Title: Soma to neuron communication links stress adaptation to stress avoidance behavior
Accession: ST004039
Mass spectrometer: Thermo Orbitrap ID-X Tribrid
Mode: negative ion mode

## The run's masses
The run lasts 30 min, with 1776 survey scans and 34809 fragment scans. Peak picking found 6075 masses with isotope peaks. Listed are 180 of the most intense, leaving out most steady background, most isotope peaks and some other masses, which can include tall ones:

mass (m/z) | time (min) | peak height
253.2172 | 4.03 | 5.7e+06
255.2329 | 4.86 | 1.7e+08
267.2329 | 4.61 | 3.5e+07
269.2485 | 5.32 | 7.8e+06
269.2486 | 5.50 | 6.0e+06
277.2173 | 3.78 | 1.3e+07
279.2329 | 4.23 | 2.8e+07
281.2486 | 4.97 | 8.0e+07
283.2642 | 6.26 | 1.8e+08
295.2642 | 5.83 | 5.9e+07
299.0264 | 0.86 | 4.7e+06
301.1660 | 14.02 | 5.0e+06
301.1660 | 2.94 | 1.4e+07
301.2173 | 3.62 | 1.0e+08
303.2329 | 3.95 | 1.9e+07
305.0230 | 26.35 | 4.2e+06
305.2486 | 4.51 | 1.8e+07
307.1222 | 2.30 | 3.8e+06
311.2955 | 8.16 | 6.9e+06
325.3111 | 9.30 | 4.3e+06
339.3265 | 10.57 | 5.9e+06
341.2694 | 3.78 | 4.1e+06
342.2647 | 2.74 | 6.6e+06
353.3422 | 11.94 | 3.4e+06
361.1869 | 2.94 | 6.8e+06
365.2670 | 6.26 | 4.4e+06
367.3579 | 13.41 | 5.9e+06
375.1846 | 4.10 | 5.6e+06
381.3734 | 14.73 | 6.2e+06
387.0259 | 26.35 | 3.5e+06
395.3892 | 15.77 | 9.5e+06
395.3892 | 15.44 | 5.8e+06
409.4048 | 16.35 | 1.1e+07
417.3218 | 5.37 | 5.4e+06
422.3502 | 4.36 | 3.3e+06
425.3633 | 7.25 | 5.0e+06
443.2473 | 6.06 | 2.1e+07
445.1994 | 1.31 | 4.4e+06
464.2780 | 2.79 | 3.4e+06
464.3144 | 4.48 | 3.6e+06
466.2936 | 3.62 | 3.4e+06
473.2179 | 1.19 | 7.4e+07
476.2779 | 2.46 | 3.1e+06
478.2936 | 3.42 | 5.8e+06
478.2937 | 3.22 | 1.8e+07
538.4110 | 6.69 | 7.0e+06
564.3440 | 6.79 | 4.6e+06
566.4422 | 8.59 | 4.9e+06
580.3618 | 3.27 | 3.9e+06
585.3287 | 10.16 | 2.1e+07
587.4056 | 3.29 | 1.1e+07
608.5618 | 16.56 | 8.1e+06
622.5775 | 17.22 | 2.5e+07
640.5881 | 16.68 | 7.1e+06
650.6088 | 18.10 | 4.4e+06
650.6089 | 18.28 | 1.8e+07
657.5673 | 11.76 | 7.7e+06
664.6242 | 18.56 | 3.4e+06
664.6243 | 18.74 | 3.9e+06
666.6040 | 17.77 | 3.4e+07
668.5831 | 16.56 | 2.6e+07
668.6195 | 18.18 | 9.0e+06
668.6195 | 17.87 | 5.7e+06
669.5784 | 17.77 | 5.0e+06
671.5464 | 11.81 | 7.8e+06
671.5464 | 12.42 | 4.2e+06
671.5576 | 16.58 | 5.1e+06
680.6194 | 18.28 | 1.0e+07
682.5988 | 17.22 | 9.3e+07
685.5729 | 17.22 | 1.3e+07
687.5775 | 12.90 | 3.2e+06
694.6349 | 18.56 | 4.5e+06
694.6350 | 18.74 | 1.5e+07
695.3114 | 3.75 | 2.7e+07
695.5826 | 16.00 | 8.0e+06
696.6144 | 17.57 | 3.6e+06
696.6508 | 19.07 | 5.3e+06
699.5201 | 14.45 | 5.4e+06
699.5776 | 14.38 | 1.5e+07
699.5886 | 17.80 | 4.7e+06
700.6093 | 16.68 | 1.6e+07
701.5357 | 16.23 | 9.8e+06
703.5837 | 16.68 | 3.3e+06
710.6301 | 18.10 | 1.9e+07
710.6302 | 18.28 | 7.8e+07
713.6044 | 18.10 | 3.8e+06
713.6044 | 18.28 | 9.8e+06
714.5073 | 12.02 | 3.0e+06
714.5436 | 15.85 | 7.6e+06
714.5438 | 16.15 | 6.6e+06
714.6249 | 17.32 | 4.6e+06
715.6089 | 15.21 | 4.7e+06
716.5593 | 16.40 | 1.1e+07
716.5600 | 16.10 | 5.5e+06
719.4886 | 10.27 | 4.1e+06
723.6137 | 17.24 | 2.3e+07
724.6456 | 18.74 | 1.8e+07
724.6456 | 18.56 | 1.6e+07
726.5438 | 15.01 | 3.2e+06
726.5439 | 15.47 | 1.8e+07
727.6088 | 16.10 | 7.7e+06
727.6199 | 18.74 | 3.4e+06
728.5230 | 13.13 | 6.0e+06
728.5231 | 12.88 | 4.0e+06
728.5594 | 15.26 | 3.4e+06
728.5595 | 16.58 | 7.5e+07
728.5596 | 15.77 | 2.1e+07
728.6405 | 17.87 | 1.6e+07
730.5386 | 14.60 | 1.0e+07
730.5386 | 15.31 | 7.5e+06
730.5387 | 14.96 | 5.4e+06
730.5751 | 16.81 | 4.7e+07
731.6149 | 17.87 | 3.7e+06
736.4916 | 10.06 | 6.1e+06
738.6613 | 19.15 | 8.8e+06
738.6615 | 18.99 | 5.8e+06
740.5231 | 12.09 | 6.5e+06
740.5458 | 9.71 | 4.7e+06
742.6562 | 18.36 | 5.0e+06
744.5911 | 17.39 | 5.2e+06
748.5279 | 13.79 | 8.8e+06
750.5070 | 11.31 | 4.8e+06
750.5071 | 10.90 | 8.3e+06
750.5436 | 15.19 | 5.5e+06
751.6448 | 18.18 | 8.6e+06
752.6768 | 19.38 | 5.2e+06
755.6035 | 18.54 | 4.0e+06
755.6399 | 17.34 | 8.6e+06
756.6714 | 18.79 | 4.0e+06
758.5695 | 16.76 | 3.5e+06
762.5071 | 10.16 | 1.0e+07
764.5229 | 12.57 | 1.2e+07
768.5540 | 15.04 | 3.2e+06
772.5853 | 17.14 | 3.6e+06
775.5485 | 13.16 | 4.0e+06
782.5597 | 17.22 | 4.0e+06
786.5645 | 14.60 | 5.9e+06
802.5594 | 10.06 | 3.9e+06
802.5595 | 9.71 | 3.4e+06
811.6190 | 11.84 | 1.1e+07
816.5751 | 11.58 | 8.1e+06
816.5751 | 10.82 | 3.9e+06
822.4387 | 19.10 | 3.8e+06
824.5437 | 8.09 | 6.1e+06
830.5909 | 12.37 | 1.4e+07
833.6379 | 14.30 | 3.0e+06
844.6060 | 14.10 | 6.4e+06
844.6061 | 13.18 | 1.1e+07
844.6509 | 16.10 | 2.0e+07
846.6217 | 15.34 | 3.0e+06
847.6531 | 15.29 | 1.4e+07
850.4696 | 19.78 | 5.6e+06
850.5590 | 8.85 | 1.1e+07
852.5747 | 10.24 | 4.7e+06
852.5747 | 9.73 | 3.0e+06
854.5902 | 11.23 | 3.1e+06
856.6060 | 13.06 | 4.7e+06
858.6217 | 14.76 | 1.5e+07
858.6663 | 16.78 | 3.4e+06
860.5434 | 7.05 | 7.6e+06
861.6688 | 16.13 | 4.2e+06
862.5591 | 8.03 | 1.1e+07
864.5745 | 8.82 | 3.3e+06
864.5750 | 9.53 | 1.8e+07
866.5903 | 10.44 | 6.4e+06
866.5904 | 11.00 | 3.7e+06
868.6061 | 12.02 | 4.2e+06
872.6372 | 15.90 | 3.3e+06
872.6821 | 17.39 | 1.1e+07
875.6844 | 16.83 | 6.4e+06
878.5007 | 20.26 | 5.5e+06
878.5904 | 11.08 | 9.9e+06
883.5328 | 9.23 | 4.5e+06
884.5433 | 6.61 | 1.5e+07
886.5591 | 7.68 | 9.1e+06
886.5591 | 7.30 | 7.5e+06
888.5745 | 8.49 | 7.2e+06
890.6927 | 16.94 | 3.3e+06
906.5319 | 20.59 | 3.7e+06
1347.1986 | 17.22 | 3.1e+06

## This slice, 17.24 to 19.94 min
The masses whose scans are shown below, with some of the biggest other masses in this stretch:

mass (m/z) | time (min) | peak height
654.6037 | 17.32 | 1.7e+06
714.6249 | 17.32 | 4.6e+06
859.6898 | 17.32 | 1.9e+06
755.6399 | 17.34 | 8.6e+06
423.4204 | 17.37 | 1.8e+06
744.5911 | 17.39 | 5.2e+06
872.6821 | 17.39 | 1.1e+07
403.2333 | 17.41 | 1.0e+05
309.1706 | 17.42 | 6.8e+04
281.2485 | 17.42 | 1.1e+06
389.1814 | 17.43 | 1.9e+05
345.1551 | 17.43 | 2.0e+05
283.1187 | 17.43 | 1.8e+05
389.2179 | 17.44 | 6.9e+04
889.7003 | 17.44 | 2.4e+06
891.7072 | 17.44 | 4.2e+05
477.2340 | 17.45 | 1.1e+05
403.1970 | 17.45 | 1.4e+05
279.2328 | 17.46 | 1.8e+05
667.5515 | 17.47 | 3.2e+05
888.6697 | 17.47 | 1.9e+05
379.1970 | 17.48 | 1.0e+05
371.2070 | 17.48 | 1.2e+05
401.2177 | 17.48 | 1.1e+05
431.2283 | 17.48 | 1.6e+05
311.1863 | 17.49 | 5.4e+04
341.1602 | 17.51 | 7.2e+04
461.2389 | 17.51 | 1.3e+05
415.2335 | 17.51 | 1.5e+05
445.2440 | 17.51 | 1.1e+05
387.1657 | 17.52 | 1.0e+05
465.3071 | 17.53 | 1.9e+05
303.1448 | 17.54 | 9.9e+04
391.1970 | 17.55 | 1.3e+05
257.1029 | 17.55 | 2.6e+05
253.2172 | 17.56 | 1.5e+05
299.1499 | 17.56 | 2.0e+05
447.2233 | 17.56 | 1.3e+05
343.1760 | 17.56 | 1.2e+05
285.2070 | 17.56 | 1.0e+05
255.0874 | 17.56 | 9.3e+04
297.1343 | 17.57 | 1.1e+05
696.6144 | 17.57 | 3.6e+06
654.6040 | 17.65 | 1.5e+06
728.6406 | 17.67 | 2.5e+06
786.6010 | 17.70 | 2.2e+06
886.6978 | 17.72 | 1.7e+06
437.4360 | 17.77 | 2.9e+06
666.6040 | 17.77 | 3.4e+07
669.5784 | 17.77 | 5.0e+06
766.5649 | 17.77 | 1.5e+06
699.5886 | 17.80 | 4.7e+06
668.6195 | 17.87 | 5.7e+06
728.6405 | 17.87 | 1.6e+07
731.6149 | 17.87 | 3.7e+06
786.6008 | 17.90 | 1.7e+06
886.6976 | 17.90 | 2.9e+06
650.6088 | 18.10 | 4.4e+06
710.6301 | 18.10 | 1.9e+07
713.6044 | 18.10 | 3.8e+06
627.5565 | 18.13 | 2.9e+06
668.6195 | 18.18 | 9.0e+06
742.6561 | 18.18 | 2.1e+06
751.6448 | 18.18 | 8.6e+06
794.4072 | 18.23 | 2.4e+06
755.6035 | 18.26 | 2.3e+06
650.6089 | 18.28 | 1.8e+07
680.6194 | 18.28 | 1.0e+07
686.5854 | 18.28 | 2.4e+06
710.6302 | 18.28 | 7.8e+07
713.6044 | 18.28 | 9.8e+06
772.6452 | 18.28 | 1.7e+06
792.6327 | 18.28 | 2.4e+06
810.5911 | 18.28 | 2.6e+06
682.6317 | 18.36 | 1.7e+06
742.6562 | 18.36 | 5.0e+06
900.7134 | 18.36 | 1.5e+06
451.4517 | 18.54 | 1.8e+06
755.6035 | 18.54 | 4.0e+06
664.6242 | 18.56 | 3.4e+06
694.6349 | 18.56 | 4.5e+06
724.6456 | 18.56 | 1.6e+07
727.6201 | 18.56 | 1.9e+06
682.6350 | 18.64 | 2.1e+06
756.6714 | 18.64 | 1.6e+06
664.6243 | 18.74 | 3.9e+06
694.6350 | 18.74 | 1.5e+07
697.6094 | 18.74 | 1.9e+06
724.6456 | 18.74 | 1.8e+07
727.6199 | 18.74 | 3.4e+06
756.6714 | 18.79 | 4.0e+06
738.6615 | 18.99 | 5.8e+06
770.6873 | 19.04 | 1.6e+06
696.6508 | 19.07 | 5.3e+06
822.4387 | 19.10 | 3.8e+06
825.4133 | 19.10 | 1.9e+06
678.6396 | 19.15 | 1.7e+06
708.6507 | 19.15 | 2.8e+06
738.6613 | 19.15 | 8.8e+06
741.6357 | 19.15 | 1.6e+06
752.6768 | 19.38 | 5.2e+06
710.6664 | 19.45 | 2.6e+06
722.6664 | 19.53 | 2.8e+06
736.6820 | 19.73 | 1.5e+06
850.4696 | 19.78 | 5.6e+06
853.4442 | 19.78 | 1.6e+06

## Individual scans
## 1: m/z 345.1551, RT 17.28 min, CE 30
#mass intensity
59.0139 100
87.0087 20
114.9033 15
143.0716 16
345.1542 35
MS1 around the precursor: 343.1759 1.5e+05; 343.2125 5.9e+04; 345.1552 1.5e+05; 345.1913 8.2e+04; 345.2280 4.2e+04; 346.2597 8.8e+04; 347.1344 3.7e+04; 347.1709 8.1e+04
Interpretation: Composition C16H25O8-; not identified further. Confidence 0.92.
Peak assignments: 59.0139 = C2H3O2- | 87.0087 = C3H3O3- | 143.0716 = C7H11O3- | 345.1542 = precursor

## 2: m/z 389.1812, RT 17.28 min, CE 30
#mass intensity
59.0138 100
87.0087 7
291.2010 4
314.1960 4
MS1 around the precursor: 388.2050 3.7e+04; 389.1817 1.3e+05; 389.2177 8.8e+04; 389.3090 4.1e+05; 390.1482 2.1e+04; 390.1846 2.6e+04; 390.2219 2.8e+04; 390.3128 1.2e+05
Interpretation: Composition C18H29O9-; not identified further. Confidence 0.95.
Peak assignments: 59.0138 = C2H3O2- | 87.0087 = C3H3O3-

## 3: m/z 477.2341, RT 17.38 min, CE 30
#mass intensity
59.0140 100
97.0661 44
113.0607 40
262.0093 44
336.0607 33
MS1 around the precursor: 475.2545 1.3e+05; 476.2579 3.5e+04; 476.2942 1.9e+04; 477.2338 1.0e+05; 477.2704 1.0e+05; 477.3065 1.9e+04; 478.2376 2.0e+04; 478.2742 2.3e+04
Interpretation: Best ion formula, uncertain: C22H37O11-. This scan alone may not settle the call. Confidence 0.83. The spectrum may be mixed.
Peak assignments: 59.0140 = C2H3O2- | 97.0661 = C6H9O- | 113.0607 = C6H9O2-

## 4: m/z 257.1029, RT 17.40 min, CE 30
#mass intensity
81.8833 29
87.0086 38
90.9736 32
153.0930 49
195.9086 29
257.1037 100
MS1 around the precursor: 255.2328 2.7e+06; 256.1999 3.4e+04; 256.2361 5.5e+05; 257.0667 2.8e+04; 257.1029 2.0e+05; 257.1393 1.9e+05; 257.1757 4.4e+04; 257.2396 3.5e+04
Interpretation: Composition C12H17O6-; not identified further. This scan alone may not settle the call. The spectrum may be mixed.

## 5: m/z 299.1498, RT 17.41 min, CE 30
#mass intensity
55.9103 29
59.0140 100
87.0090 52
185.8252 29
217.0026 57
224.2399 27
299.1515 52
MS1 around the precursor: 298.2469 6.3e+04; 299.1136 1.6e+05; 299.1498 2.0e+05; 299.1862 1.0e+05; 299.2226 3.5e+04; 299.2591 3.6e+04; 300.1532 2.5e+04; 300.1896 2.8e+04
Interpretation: Best ion formula, uncertain: C15H23O6-. This scan alone may not settle the call. Confidence 0.71. The spectrum may be mixed.
Peak assignments: 59.0140 = C2H3O2- | 87.0090 = C3H3O3- | 299.1515 = precursor

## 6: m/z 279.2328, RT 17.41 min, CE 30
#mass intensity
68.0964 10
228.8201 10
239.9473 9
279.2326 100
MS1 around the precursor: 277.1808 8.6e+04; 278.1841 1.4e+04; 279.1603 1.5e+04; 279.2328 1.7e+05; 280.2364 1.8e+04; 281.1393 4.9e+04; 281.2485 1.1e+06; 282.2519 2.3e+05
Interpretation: Composition C18H31O2-; not identified further. Possibly formed in the source.

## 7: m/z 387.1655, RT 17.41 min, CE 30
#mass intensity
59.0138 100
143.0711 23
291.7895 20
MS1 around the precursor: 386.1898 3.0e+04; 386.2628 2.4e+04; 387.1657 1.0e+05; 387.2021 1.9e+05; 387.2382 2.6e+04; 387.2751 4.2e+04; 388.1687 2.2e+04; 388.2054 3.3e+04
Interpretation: Best ion formula, uncertain: C18H27O9-. Confidence 0.74. The spectrum may be mixed.
Peak assignments: 59.0138 = C2H3O2- | 143.0711 = C7H11O3-

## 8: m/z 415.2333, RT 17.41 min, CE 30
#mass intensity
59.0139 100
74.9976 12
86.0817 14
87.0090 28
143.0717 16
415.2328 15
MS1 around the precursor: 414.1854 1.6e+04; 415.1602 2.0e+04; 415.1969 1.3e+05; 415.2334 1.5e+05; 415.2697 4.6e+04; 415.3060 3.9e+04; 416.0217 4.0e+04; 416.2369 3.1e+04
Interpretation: Composition C21H35O8-; not identified further. Confidence 0.98.
Peak assignments: 59.0139 = C2H3O2- | 87.0090 = C3H3O3- | 143.0717 = C7H11O3- | 415.2328 = precursor

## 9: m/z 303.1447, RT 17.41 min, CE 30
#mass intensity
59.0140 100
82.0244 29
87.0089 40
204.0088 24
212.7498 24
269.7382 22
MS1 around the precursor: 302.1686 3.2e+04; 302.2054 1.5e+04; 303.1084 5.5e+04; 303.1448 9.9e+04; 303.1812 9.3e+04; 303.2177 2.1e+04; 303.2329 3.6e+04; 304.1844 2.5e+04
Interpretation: Composition C14H23O7-; not identified further. This scan alone may not settle the call. Confidence 0.96. The spectrum may be mixed.
Peak assignments: 59.0140 = C2H3O2- | 87.0089 = C3H3O3-

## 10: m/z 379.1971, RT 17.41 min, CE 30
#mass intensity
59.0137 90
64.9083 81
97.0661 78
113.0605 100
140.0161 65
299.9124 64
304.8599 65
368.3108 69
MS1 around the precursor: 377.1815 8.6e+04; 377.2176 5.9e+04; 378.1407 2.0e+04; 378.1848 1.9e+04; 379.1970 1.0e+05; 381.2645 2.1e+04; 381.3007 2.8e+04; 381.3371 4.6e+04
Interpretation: Best ion formula, uncertain: C17H31O9-. This scan alone may not settle the call. Much of the strong signal is not assigned to this ion.

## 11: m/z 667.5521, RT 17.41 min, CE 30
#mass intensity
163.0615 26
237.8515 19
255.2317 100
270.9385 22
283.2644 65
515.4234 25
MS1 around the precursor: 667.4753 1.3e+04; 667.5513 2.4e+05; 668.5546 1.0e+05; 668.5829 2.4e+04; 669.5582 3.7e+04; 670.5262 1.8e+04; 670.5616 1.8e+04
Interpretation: Best ion formula, uncertain: C40H75O7-. This scan alone may not settle the call.

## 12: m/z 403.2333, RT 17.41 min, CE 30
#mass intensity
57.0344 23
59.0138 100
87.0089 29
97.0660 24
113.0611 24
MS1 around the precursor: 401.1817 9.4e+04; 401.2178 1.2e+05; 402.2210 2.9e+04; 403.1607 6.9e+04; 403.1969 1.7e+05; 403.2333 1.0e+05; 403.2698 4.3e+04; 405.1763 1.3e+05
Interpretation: Composition C20H35O8-; not identified further. Confidence 0.98.
Peak assignments: 57.0344 = C3H5O- | 59.0138 = C2H3O2- | 87.0089 = C3H3O3- | 97.0660 = C6H9O- | 113.0611 = C6H9O2-

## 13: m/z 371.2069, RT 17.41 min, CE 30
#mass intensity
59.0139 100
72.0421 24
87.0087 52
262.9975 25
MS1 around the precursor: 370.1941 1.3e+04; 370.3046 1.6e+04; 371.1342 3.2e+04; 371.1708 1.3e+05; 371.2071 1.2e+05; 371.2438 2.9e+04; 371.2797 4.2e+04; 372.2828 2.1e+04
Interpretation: Composition C19H31O7-; not identified further. Confidence 0.93.
Peak assignments: 59.0139 = C2H3O2- | 87.0087 = C3H3O3-

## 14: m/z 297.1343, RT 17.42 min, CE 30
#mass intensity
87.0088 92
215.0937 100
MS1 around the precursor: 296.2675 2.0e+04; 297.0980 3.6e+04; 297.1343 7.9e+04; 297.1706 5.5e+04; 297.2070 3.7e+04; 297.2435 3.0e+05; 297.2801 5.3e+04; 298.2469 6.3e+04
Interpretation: Best ion formula, uncertain: C15H21O6-. This scan alone may not settle the call. The spectrum may be mixed.

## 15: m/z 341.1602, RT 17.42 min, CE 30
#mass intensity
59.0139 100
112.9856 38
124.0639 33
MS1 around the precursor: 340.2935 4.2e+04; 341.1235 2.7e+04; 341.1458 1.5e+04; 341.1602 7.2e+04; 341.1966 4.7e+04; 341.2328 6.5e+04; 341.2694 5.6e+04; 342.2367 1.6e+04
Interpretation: C17H25O7-; most likely C17H26O7 as [M-H]-. No structure assigned. Confidence 0.80. The spectrum may be mixed.
Peak assignments: 59.0139 = C2H3O2-

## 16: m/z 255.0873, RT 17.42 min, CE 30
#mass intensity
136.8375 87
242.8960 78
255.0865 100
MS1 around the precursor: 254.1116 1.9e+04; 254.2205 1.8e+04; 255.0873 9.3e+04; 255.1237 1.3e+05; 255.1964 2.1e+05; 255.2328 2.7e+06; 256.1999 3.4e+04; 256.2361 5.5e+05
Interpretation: Best ion formula, uncertain: C12H15O6-. This scan alone may not settle the call. The spectrum may be mixed.

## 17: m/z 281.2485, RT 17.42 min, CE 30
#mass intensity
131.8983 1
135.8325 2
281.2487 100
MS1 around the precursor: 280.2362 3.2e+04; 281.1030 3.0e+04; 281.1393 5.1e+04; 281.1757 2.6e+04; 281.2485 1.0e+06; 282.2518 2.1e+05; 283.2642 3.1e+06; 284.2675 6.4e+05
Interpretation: Best ion formula, uncertain: C18H33O2-. This scan alone may not settle the call.

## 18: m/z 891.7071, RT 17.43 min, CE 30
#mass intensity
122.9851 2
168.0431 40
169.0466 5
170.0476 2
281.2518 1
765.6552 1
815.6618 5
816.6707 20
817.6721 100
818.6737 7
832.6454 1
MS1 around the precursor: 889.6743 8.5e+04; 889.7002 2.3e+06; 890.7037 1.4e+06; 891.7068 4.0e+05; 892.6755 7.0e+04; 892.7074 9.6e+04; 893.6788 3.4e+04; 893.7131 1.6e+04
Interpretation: Best ion formula, uncertain: C49H98N2O9P-. The selected precursor is its M+2 isotope peak.

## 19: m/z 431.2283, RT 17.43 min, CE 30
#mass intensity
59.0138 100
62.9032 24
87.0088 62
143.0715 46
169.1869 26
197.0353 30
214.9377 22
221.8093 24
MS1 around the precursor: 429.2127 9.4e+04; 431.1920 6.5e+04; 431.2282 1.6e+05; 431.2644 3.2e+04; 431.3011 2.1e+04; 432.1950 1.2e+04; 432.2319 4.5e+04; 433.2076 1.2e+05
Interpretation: Composition C21H35O9-; not identified further. This scan alone may not settle the call. Confidence 0.93.
Peak assignments: 59.0138 = C2H3O2- | 87.0088 = C3H3O3- | 143.0715 = C7H11O3-

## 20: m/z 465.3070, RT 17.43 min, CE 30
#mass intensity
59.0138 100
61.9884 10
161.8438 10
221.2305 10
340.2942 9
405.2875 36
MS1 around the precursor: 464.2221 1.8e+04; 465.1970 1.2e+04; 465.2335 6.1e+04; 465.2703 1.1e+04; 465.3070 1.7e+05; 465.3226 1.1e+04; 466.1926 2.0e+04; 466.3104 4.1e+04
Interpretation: Losses from the precursor: C2H4O2 to 405.2875.

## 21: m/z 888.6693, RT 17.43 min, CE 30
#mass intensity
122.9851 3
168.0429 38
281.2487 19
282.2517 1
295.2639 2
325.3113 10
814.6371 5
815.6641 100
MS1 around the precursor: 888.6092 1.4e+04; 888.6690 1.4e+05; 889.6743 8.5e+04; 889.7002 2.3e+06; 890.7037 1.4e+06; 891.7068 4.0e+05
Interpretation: Best ion formula, uncertain: C49H95NO10P-.

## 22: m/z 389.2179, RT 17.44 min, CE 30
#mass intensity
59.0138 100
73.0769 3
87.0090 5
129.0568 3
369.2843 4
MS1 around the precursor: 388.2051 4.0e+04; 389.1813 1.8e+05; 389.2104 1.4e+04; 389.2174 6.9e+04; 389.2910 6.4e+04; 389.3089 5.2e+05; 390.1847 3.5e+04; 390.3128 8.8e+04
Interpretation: Composition C19H33O8-; not identified further. Confidence 0.95.
Peak assignments: 59.0138 = C2H3O2- | 87.0090 = C3H3O3-

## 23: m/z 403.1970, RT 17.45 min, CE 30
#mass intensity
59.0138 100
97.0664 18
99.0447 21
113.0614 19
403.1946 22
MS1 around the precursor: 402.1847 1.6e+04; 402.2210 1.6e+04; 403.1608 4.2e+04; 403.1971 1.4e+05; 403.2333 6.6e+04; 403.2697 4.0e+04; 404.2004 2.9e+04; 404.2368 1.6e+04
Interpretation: Composition C19H31O9-; not identified further. Confidence 0.99.
Peak assignments: 59.0138 = C2H3O2- | 97.0664 = C6H9O- | 99.0447 = C5H7O2- | 113.0614 = C6H9O2- | 403.1946 = precursor

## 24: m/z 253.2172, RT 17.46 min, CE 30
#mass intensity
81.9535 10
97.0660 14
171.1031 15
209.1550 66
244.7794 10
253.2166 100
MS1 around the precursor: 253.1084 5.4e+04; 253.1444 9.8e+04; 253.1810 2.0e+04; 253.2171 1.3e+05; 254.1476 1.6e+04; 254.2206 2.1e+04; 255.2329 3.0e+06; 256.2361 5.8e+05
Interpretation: Composition C16H29O2-; not identified further. Possibly formed in the source. Confidence 1.00.
Peak assignments: 97.0660 = C6H9O- | 209.1550 = C13H21O2- (loss of C3H8) | 253.2166 = precursor

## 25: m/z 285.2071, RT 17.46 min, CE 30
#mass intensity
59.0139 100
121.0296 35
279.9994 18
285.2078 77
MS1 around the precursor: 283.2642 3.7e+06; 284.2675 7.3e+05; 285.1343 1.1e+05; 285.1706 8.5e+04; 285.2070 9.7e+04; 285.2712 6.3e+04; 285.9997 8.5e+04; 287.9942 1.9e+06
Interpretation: Composition C16H29O4-; not identified further. Confidence 0.94.
Peak assignments: 59.0139 = C2H3O2- | 121.0296 = C7H5O2- | 285.2078 = precursor

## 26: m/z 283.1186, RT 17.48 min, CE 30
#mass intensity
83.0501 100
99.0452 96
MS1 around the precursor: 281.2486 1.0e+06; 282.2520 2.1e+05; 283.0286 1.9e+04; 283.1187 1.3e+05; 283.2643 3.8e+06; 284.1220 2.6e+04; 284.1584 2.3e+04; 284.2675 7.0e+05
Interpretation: Composition C14H19O6-; not identified further. Confidence 0.92.
Peak assignments: 83.0501 = C5H7O- | 99.0452 = C5H7O2-

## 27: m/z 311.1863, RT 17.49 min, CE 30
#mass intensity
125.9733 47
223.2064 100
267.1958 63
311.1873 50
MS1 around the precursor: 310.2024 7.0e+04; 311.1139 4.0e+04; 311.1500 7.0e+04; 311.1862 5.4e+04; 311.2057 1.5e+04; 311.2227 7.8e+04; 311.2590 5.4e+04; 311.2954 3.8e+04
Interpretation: Composition C17H27O5-; not identified further. Confidence 0.91.
Peak assignments: 223.2064 = C15H27O- (loss of C2O4) | 267.1958 = C16H27O3- (loss of CO2) | 311.1873 = precursor

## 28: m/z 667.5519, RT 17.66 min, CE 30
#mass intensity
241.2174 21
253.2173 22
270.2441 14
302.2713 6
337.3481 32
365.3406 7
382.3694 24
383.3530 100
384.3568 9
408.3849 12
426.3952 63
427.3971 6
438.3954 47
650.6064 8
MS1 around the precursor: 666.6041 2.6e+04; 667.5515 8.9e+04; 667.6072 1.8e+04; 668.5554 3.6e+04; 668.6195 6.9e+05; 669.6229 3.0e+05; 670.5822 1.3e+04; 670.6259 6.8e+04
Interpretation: Formula candidates: C41H71N4O3-, score 0.15.

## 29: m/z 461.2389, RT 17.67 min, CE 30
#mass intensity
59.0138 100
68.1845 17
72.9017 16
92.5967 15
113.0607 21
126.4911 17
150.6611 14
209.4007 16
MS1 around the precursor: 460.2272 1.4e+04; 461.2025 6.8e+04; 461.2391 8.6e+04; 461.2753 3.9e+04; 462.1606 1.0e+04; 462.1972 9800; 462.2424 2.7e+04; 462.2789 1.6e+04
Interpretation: Composition C22H37O10-; not identified further. This scan alone may not settle the call. Confidence 0.92. The spectrum may be mixed.
Peak assignments: 59.0138 = C2H3O2- | 113.0607 = C6H9O2-

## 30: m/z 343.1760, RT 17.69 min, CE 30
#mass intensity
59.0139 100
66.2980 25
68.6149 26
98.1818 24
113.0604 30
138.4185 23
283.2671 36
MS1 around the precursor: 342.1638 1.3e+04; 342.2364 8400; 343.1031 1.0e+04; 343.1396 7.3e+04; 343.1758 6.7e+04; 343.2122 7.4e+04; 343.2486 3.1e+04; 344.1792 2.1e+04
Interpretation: Best ion formula, uncertain: C17H27O7-. Much of the strong signal is not assigned to this ion. The spectrum may be mixed.

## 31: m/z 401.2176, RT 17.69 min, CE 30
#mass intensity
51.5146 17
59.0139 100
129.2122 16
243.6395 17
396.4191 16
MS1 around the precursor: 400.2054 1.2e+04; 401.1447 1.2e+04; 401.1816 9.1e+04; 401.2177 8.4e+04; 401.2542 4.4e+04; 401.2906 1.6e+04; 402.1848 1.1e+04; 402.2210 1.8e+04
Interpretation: Composition C20H33O8-; not identified further. This scan alone may not settle the call. Confidence 0.98. The spectrum may be mixed.
Peak assignments: 59.0139 = C2H3O2-

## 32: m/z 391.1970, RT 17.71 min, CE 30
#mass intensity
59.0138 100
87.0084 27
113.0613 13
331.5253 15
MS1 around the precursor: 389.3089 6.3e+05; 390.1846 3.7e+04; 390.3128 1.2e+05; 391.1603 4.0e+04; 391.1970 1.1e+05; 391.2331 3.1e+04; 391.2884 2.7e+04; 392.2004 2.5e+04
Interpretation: Best ion formula, uncertain: C18H31O9-. Confidence 0.66. The spectrum may be mixed.
Peak assignments: 59.0138 = C2H3O2- | 87.0084 = C3H3O3- | 113.0613 = C6H9O2-

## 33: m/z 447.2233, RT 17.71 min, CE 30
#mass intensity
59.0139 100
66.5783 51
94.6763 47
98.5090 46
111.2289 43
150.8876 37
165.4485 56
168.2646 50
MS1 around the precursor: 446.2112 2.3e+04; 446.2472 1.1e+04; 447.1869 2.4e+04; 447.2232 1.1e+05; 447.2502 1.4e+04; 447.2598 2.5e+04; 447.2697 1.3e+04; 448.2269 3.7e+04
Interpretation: Composition C21H35O10-; not identified further. This scan alone may not settle the call. Much of the strong signal is not assigned to this ion.

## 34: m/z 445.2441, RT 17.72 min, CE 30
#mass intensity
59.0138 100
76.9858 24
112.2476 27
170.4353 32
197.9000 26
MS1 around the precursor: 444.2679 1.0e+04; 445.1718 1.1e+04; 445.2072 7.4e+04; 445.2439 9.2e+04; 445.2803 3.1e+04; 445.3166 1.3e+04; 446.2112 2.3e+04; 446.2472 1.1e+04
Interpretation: Best ion formula, uncertain: C22H37O9-. This scan alone may not settle the call. Much of the strong signal is not assigned to this ion. The spectrum may be mixed.

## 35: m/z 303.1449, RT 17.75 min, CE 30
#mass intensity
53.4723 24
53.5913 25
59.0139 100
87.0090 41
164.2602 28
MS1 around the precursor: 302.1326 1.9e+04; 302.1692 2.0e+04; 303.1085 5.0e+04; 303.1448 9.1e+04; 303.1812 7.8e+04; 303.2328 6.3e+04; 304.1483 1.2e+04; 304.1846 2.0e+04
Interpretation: Composition C14H23O7-; not identified further. Confidence 0.98. The spectrum may be mixed.
Peak assignments: 59.0139 = C2H3O2- | 87.0090 = C3H3O3-

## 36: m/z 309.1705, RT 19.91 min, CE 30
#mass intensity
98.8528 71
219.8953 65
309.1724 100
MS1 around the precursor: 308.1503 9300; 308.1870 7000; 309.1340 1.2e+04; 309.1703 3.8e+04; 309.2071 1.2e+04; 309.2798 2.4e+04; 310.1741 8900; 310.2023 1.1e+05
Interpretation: Best ion formula, uncertain: C17H25O5-. Another ion of the same compound would help confirm this. The spectrum may be mixed.

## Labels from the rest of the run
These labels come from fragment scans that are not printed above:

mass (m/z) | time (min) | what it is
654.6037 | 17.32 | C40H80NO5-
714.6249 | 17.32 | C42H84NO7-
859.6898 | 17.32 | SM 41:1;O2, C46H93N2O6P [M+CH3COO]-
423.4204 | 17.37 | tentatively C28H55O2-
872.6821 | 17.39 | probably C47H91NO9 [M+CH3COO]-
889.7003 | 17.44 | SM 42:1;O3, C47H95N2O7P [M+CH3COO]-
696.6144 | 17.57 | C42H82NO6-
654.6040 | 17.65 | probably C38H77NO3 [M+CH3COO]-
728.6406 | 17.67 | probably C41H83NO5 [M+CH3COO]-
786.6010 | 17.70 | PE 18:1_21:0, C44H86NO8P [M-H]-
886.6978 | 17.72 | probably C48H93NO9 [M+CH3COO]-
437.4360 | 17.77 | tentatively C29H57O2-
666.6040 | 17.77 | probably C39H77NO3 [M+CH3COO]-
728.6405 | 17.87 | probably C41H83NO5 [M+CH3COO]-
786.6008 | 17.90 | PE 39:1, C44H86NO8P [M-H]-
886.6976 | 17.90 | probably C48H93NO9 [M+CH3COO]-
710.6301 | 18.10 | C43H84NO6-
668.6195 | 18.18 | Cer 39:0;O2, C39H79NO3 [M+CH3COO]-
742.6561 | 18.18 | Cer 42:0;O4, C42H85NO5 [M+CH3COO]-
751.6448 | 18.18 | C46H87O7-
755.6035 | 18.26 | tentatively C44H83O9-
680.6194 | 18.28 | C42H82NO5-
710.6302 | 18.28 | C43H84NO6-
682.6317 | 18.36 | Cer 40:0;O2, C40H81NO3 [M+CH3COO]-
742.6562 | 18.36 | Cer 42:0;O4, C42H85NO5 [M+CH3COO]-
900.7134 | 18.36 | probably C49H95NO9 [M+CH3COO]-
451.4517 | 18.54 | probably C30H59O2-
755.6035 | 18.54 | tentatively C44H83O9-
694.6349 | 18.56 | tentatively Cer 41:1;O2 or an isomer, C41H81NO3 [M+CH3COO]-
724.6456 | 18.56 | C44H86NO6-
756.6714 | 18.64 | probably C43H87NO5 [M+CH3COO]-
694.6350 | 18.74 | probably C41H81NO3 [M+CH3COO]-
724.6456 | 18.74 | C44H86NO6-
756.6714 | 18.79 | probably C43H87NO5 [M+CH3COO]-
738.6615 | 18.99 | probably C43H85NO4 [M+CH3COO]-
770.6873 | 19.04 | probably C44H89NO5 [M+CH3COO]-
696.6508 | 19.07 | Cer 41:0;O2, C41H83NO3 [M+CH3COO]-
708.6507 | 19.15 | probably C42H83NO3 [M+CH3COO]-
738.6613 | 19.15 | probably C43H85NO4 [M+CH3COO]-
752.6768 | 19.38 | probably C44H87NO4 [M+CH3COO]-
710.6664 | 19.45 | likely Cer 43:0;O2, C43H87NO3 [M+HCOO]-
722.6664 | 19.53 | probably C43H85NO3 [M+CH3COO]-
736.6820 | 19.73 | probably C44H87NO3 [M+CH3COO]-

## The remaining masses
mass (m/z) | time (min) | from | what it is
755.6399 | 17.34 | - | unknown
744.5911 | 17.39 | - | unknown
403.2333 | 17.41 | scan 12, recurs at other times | C20H35O8- (perhaps background, or a peak's tail)
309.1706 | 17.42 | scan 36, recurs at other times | tentatively C17H25O5- (the spectrum may be mixed) (perhaps background, or a peak's tail)
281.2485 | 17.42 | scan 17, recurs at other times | tentatively C18H33O2- (perhaps background, or a peak's tail)
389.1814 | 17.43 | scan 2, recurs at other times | C18H29O9- (perhaps background, or a peak's tail)
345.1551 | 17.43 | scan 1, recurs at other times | C16H25O8- (perhaps background, or a peak's tail)
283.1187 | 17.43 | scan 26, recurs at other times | C14H19O6- (perhaps background, or a peak's tail)
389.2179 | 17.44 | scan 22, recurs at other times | C19H33O8- (perhaps background, or a peak's tail)
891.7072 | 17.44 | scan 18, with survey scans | probably an isotope peak of 889.7003
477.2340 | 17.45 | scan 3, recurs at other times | tentatively C22H37O11- (the spectrum may be mixed) (perhaps background, or a peak's tail)
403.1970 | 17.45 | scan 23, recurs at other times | C19H31O9- (perhaps background, or a peak's tail)
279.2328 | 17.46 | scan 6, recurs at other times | probably C18H31O2- (perhaps background, or a peak's tail)
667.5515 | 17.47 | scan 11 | tentatively C40H75O7-
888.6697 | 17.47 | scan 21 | tentatively C49H95NO10P-
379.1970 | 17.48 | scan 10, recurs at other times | tentatively C17H31O9- (the spectrum may be mixed) (perhaps background, or a peak's tail)
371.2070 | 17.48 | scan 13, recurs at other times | C19H31O7- (perhaps background, or a peak's tail)
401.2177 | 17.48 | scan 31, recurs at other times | probably C20H33O8- (the spectrum may be mixed) (perhaps background, or a peak's tail)
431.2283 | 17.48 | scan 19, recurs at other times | probably C21H35O9- (perhaps background, or a peak's tail)
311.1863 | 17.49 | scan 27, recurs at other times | C17H27O5- (perhaps background, or a peak's tail)
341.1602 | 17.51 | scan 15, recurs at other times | probably C17H26O7 [M-H]- (the spectrum may be mixed) (perhaps background, or a peak's tail)
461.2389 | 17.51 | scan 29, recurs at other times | probably C22H37O10- (the spectrum may be mixed) (perhaps background, or a peak's tail)
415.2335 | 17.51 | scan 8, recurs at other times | C21H35O8- (perhaps background, or a peak's tail)
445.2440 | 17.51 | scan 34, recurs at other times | tentatively C22H37O9- (the spectrum may be mixed) (perhaps background, or a peak's tail)
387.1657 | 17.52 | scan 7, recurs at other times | tentatively C18H27O9- (the spectrum may be mixed) (perhaps background, or a peak's tail)
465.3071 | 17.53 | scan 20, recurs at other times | unknown (perhaps background, or a peak's tail)
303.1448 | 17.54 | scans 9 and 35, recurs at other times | probably C14H23O7- (the spectrum may be mixed) (perhaps background, or a peak's tail)
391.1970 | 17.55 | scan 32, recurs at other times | tentatively C18H31O9- (the spectrum may be mixed) (perhaps background, or a peak's tail)
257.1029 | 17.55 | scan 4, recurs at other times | probably C12H17O6- (the spectrum may be mixed) (perhaps background, or a peak's tail)
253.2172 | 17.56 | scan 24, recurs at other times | C16H29O2- (perhaps background, or a peak's tail)
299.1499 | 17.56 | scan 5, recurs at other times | tentatively C15H23O6- (the spectrum may be mixed) (perhaps background, or a peak's tail)
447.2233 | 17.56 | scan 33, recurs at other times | probably C21H35O10- (the spectrum may be mixed) (perhaps background, or a peak's tail)
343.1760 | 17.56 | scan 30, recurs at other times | tentatively C17H27O7- (the spectrum may be mixed) (perhaps background, or a peak's tail)
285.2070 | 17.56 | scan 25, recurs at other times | C16H29O4- (perhaps background, or a peak's tail)
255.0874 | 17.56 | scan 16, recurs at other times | tentatively C12H15O6- (the spectrum may be mixed) (perhaps background, or a peak's tail)
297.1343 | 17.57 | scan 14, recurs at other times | tentatively C15H21O6- (the spectrum may be mixed) (perhaps background, or a peak's tail)
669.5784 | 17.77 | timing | probably [M+NO3]- of the molecule that gives 666.6040 (C39H77NO3)
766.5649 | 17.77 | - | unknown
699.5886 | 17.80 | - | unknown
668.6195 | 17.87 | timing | probably [M-H]- of the molecule that gives 728.6405 (C41H83NO5)
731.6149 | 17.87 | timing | probably [M+NO3]- of the molecule that gives 728.6405 (C41H83NO5)
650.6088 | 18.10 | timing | probably [M-H]- of the molecule that gives 710.6301 (C41H81NO4)
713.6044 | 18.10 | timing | probably [M+NO3]- of the molecule that gives 710.6301 (C41H81NO4)
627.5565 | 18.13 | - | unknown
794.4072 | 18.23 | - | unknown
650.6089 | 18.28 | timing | probably [M-H]- of the molecule that gives 710.6302 (C41H81NO4)
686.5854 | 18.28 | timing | probably [M+Cl]- of the molecule that gives 710.6302 (C41H81NO4)
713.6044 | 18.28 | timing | probably [M+NO3]- of the molecule that gives 710.6302 (C41H81NO4)
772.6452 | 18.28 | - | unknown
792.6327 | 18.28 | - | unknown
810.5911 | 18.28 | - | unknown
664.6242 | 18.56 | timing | probably [M-H]- of the molecule that gives 724.6456 (C42H83NO4)
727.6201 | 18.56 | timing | probably [M+NO3]- of the molecule that gives 724.6456 (C42H83NO4)
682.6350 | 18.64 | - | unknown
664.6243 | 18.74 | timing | probably [M-H]- of the molecule that gives 724.6456 (C42H83NO4)
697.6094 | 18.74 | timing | probably [M+NO3]- of the molecule that gives 694.6350 (C41H81NO3)
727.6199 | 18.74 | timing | probably [M+NO3]- of the molecule that gives 724.6456 (C42H83NO4)
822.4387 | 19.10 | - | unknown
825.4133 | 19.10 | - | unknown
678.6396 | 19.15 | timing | probably [M-H]- of the molecule that gives 738.6613 (C43H85NO4)
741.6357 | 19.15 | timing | probably [M+NO3]- of the molecule that gives 738.6613 (C43H85NO4)
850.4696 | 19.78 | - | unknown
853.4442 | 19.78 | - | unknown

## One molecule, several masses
- At 17.77 min, 2 masses probably come from one molecule, C39H77NO3: 666.6040 [M+CH3COO]- and 669.5784 [M+NO3]-.
- At 17.87 min, 3 masses probably come from one molecule, C41H83NO5: 728.6405 [M+CH3COO]-, 668.6195 [M-H]- and 731.6149 [M+NO3]-.
- At 18.10 min, 3 masses probably come from one molecule, C41H81NO4: 710.6301 [M+CH3COO]-, 650.6088 [M-H]- and 713.6044 [M+NO3]-.
- At 18.28 min, 4 masses probably come from one molecule, C41H81NO4: 710.6302 [M+CH3COO]-, 650.6089 [M-H]-, 686.5854 [M+Cl]- and 713.6044 [M+NO3]-.
- At 18.56 min, 3 masses probably come from one molecule, C42H83NO4: 724.6456 [M+CH3COO]-, 664.6242 [M-H]- and 727.6201 [M+NO3]-.
- At 18.74 min, 2 masses probably come from one molecule, C41H81NO3: 694.6350 [M+CH3COO]- and 697.6094 [M+NO3]-.
- At 18.74 min, 3 masses probably come from one molecule, C42H83NO4: 724.6456 [M+CH3COO]-, 664.6243 [M-H]- and 727.6199 [M+NO3]-.
- At 19.15 min, 3 masses probably come from one molecule, C43H85NO4: 738.6613 [M+CH3COO]-, 678.6396 [M-H]- and 741.6357 [M+NO3]-.